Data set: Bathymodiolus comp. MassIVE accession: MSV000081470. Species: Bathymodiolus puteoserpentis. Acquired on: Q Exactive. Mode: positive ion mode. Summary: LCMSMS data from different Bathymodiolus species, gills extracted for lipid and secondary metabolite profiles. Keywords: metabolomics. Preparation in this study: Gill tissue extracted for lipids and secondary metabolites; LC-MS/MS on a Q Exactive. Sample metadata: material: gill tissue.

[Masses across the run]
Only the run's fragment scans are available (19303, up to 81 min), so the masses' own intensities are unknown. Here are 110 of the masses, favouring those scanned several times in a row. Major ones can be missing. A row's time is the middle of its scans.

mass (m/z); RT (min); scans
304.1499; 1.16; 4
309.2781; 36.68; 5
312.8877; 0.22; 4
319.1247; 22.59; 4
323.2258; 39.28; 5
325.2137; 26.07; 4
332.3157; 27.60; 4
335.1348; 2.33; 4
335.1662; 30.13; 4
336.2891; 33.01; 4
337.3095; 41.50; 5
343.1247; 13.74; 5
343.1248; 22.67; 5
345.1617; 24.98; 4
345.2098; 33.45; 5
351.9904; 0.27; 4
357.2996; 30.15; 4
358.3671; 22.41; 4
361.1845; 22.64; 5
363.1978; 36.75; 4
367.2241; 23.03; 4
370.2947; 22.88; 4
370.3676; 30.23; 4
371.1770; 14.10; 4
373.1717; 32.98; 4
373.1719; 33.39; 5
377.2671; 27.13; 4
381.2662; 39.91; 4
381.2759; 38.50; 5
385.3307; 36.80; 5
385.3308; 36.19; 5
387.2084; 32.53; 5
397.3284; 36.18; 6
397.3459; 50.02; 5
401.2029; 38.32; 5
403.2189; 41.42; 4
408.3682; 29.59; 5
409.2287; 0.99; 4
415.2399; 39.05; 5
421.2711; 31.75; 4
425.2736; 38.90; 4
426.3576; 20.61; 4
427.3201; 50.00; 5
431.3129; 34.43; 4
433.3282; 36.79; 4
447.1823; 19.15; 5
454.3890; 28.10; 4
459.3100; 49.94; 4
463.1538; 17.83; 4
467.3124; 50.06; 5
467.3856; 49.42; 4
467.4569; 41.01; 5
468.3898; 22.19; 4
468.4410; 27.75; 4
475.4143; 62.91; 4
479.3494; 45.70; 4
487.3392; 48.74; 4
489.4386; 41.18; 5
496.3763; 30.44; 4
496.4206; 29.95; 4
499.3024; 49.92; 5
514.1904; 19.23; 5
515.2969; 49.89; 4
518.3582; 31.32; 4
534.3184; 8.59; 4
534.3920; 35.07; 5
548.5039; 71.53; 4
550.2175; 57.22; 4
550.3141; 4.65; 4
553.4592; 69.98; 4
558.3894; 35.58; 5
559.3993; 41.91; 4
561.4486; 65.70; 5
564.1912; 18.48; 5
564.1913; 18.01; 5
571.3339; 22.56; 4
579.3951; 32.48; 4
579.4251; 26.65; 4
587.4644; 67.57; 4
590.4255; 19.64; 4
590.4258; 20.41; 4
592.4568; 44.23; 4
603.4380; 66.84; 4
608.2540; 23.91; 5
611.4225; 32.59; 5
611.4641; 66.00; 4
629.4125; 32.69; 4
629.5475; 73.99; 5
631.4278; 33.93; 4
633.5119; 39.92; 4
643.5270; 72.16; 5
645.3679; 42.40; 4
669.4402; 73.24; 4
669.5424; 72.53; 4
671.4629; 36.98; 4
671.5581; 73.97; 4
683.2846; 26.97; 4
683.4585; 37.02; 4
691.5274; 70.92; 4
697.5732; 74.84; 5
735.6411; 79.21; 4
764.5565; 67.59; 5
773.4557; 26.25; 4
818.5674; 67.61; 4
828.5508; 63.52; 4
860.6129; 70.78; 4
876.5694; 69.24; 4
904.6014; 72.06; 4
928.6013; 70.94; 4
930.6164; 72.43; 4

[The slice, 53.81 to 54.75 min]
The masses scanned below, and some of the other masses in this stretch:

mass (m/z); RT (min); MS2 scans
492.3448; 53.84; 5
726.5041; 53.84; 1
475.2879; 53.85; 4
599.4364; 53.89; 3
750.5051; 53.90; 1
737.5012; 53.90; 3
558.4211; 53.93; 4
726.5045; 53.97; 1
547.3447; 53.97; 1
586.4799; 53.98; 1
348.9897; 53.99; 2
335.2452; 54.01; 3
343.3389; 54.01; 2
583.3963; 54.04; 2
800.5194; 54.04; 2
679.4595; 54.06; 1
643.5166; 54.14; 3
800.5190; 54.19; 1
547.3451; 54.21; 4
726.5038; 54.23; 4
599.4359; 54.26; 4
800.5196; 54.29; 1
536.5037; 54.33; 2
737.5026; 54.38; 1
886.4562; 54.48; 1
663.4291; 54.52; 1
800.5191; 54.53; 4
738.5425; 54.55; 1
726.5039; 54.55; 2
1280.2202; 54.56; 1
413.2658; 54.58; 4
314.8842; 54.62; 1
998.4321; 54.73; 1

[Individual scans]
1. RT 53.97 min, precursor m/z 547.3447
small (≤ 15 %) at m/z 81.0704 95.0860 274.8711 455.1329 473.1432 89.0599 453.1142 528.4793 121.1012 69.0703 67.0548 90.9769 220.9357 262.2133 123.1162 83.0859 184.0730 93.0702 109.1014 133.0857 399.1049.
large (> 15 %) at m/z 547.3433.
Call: Low-mass fragments fit 121.1012 C9H13+, 109.1014 C8H13+, 95.0860 C7H11+, 93.0702 C7H9+, 89.0599 C4H9O2+, 83.0859 C6H11+, 81.0704 C6H9+, 69.0703 C5H9+, 67.0548 C5H7+. Commonly read as 89.0599 (polyethylene glycol unit), though other structures fit.

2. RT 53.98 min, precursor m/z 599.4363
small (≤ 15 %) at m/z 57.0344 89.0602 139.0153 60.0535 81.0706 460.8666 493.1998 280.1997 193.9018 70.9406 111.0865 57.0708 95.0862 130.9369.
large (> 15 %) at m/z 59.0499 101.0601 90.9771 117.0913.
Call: Tentatively CC(O)COC(C)COC(C)COC(C)COC(C)COCC(C)OCC(C)OCC(C)OCC(C)OCC(C)O or a related isomer (C30H62O11, [M+H]+). Estimated probability 0.52.
Fragment ions:
m/z 57.0344 C3H5O+
m/z 59.0499 C3H7O+
m/z 89.0602 C4H9O2+
m/z 101.0601 C5H9O2+
m/z 117.0913 C6H13O2+

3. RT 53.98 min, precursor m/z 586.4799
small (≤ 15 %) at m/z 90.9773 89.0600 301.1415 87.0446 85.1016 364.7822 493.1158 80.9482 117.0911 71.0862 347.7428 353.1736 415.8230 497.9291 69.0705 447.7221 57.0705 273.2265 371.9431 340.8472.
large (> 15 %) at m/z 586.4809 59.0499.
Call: Low-mass fragments fit 117.0911 C6H13O2+, 89.0600 C4H9O2+, 87.0446 C4H7O2+, 85.1016 C6H13+, 71.0862 C5H11+, 69.0705 C5H9+, 59.0499 C3H7O+, 57.0705 C4H9+. Commonly read as 89.0600 (polyethylene glycol unit), though other structures fit.

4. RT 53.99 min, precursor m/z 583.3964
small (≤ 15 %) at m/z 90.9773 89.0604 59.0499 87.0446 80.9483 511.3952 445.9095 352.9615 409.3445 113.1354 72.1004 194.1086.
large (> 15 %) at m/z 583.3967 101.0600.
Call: Low-mass fragments fit 101.0600 C5H9O2+, 89.0604 C4H9O2+, 87.0446 C4H7O2+, 59.0499 C3H7O+.

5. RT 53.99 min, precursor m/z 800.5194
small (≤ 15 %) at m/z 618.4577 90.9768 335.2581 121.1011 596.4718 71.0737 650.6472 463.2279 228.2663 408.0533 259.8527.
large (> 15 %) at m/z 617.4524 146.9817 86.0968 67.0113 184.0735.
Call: Ion C44H76NNaO8P+, likely [M+Na]+ of C44H76NO8P; structure open. Estimated probability 0.90.
Fragment ions:
m/z 86.0968 C5H12N+
m/z 121.1011 C9H13+
m/z 146.9817 C2H5NaO4P+
m/z 335.2581 C21H35O3+
m/z 617.4524 C32H67NaO7P+

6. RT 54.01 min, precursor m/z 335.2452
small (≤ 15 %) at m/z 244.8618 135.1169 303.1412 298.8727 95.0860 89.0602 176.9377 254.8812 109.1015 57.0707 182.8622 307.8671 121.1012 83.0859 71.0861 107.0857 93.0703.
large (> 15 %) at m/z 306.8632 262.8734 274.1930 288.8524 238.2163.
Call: Low-mass fragments fit 135.1169 C10H15+, 109.1015 C8H13+, 95.0860 C7H11+, 89.0602 C4H9O2+.

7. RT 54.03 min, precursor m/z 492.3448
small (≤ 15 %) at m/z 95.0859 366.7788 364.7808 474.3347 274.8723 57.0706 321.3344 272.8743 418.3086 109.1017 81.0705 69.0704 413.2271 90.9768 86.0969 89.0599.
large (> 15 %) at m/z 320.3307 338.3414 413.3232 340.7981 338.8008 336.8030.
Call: Composition C25H51NO6P+; not identified further.

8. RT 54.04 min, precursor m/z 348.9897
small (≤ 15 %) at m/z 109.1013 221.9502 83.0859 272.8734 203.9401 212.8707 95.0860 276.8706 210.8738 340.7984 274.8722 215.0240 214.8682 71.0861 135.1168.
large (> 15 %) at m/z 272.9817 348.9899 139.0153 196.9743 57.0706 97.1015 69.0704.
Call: Composition C9H18Cl3NaO4P+; not identified further.

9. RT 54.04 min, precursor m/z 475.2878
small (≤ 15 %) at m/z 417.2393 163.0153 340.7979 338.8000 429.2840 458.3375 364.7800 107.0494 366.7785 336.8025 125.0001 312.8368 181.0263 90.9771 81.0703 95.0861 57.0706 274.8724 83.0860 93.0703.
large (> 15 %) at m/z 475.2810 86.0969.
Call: Precursor loses CH2O2 to 429.2840. Low-mass fragments fit 107.0494 C7H7O+, 95.0861 C7H11+, 93.0703 C7H9+, 86.0969 C5H12N+, 83.0860 C6H11+, 81.0703 C6H9+, 57.0706 C4H9+.

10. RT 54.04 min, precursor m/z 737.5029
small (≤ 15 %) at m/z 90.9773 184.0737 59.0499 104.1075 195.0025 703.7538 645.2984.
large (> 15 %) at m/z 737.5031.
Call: Low-mass fragments fit 104.1075 C5H14NO+, 59.0499 C3H7O+. Commonly read as 104.1075 (choline), though other structures fit.

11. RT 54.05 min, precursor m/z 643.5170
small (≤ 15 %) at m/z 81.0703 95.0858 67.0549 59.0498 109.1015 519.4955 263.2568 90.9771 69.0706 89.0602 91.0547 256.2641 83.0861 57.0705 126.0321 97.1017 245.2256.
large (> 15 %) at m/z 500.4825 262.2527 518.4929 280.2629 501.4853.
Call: Tentatively CCCCCCCCCC=CCCC=CC(O)C(COP(=O)(O)CCN)NC(=O)CCCCCCCCCCCCCCC or a related isomer (C36H71N2O5P, [M+H]+). Estimated probability 0.52.
Candidates for C36H71N2O5P [M+H]+, with the chance of each:
0.38 CCCCCCCCCC=CCCC=CC(O)C(COP(=O)(O)CCN)NC(=O)CCCCCCCCCCCCCCC
0.62 other
Fragment ions:
m/z 59.0498 C3H7O+
m/z 67.0549 C5H7+
m/z 81.0703 C6H9+
m/z 95.0858 C7H11+
m/z 109.1015 C8H13+
m/z 262.2527 C18H32N+
m/z 500.4825 C34H62NO+
m/z 518.4929 C34H64NO2+

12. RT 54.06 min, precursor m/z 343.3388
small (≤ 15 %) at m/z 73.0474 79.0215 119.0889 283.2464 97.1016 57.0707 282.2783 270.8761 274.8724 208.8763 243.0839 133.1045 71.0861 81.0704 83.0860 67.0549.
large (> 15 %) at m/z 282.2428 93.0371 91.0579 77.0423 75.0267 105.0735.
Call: Low-mass fragments fit 97.1016 C7H13+, 83.0860 C6H11+, 81.0704 C6H9+, 71.0861 C5H11+, 67.0549 C5H7+.

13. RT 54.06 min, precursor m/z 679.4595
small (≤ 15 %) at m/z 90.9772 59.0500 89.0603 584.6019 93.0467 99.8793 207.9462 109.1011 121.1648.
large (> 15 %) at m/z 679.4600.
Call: Best ion formula, uncertain: C33H68NaO12+. This ion alone may not settle the call.

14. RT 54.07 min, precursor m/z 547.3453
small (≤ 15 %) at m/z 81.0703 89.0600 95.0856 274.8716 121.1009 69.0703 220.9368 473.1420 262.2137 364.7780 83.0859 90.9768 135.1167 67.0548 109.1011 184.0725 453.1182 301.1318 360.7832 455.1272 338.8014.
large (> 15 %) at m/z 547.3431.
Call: Low-mass fragments fit 135.1167 C10H15+, 121.1009 C9H13+, 109.1011 C8H13+, 95.0856 C7H11+, 89.0600 C4H9O2+, 83.0859 C6H11+, 81.0703 C6H9+, 69.0703 C5H9+, 67.0548 C5H7+. Commonly read as 89.0600 (polyethylene glycol unit), though other structures fit.

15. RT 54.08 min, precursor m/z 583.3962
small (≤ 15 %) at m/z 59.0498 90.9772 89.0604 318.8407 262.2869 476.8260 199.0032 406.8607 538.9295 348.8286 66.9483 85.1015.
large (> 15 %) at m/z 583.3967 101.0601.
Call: Formula candidates: C29H60O9P+ 0.57. If right, neutral C29H59O9P, [M+H]+. If C29H60O9P+: fragment formulas: 101.0601 C5H9O2+, 89.0604 C4H9O2+, 85.1015 C6H13+, 59.0498 C3H7O+.

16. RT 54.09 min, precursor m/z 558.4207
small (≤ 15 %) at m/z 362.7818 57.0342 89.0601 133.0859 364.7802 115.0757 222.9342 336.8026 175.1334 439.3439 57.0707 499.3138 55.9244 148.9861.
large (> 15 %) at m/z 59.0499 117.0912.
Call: Tentatively PPG (9), CC(O)COC(C)COC(C)COC(C)COC(C)COC(C)COC(C)COC(C)COC(C)CO (C27H56O10, [M+NH4]+). Estimated probability 0.57. Likely class: Organooxygen compounds.
Candidates for C27H56O10 [M+NH4]+, with the chance of each:
0.57 PPG (9), CC(O)COC(C)COC(C)COC(C)COC(C)COC(C)COC(C)COC(C)COC(C)CO
0.43 other
Fragment ions:
m/z 57.0342 C3H5O+
m/z 59.0499 C3H7O+
m/z 89.0601 C4H9O2+
m/z 117.0912 C6H13O2+

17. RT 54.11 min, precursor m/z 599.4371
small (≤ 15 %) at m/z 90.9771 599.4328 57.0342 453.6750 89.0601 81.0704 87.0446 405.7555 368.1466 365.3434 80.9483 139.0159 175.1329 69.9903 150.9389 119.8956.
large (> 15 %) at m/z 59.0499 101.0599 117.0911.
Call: Tentatively CC(O)COC(C)COC(C)COC(C)COC(C)COCC(C)OCC(C)OCC(C)OCC(C)OCC(C)O or a related isomer (C30H62O11, [M+H]+). Estimated probability 0.52. Likely class: Organooxygen compounds.
Fragment ions:
m/z 57.0342 C3H5O+
m/z 59.0499 C3H7O+
m/z 101.0599 C5H9O2+
m/z 117.0911 C6H13O2+
m/z 599.4328 precursor

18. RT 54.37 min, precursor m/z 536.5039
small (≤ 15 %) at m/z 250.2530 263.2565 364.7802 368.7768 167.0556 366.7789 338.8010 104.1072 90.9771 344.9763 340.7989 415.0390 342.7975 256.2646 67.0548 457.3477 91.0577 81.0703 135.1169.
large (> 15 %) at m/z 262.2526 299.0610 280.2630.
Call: Composition C34H66NO3+; not identified further.

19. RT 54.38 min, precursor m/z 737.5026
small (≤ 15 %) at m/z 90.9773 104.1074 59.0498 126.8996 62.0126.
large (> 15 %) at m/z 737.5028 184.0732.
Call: Low-mass fragments fit 104.1074 C5H14NO+, 59.0498 C3H7O+. Commonly read as 104.1074 (choline), though other structures fit.

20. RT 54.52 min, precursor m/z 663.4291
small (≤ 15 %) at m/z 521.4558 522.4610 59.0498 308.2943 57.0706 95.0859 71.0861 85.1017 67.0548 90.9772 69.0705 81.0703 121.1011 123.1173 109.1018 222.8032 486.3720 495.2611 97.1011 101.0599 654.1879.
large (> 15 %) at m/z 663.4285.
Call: Low-mass fragments fit 123.1173 C9H15+, 121.1011 C9H13+, 109.1018 C8H13+, 101.0599 C5H9O2+, 97.1011 C7H13+, 95.0859 C7H11+, 85.1017 C6H13+, 81.0703 C6H9+, 71.0861 C5H11+, 69.0705 C5H9+, 67.0548 C5H7+, 59.0498 C3H7O+, 57.0706 C4H9+.

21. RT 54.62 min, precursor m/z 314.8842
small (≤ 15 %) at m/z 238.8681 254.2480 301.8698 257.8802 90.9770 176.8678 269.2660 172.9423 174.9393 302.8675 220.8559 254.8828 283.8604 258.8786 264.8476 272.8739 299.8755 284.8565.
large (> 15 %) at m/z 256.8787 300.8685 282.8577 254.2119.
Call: Likely inorganic or metal-containing ion. Estimated probability 0.80.

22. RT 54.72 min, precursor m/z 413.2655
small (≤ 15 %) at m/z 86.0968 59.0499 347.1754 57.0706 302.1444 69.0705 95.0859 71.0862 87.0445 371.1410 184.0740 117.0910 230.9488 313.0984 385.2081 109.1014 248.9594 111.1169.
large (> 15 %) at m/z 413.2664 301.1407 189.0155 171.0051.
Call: Low-mass fragments fit 95.0859 C7H11+, 87.0445 C4H7O2+, 86.0968 C5H12N+, 71.0862 C5H11+, 69.0705 C5H9+, 59.0499 C3H7O+.

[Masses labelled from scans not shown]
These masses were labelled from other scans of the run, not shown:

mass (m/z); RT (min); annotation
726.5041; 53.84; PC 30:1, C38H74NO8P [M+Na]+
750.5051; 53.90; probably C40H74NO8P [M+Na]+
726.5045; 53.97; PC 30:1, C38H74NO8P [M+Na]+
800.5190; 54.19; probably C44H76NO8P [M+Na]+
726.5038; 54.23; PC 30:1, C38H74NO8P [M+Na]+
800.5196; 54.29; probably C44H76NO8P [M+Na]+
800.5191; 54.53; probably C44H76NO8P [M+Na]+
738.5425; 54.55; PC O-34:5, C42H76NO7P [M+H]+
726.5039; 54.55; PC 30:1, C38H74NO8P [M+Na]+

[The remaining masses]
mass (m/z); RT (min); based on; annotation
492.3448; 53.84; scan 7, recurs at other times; probably C25H51NO6P+ (perhaps background, or a peak's tail)
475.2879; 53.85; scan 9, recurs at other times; unknown (perhaps background, or a peak's tail)
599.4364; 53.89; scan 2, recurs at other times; tentatively CC(O)COC(C)COC(C)COC(C)COC(C)COCC(C)OCC(C)OCC(C)OCC(C)OCC(C)O or an isomer, C30H62O11 [M+H]+, usually a lab contaminant (perhaps background, or a peak's tail)
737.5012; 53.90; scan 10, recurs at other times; unknown (perhaps background, or a peak's tail)
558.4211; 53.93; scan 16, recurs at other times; tentatively PPG (9), C27H56O10 [M+NH4]+, usually a lab contaminant (perhaps background, or a peak's tail)
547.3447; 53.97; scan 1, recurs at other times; unknown (perhaps background, or a peak's tail)
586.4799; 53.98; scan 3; unknown
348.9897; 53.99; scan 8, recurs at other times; probably C9H18Cl3NaO4P+ (perhaps background, or a peak's tail)
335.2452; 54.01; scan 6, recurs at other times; unknown (perhaps background, or a peak's tail)
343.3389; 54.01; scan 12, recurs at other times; unknown (perhaps background, or a peak's tail)
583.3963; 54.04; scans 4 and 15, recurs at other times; unknown (perhaps background, or a peak's tail)
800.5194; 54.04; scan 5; probably C44H76NO8P [M+Na]+
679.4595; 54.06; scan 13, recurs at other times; tentatively C33H68NaO12+ (perhaps background, or a peak's tail)
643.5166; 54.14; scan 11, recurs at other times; tentatively CCCCCCCCCC=CCCC=CC(O)C(COP(=O)(O)CCN)NC(=O)CCCCCCCCCCCCCCC or an isomer, C36H71N2O5P [M+H]+ (perhaps background, or a peak's tail)
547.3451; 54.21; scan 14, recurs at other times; unknown (perhaps background, or a peak's tail)
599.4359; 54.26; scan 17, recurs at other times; tentatively CC(O)COC(C)COC(C)COC(C)COC(C)COCC(C)OCC(C)OCC(C)OCC(C)OCC(C)O or an isomer, C30H62O11 [M+H]+, usually a lab contaminant (perhaps background, or a peak's tail)
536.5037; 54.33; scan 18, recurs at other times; probably C34H66NO3+ (perhaps background, or a peak's tail)
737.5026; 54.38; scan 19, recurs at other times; unknown (perhaps background, or a peak's tail)
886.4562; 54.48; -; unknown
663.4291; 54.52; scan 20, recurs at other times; unknown (perhaps background, or a peak's tail)
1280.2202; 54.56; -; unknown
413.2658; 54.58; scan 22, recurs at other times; unknown (perhaps background, or a peak's tail)
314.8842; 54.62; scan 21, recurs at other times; probably an inorganic or metal-containing ion (perhaps background, or a peak's tail)
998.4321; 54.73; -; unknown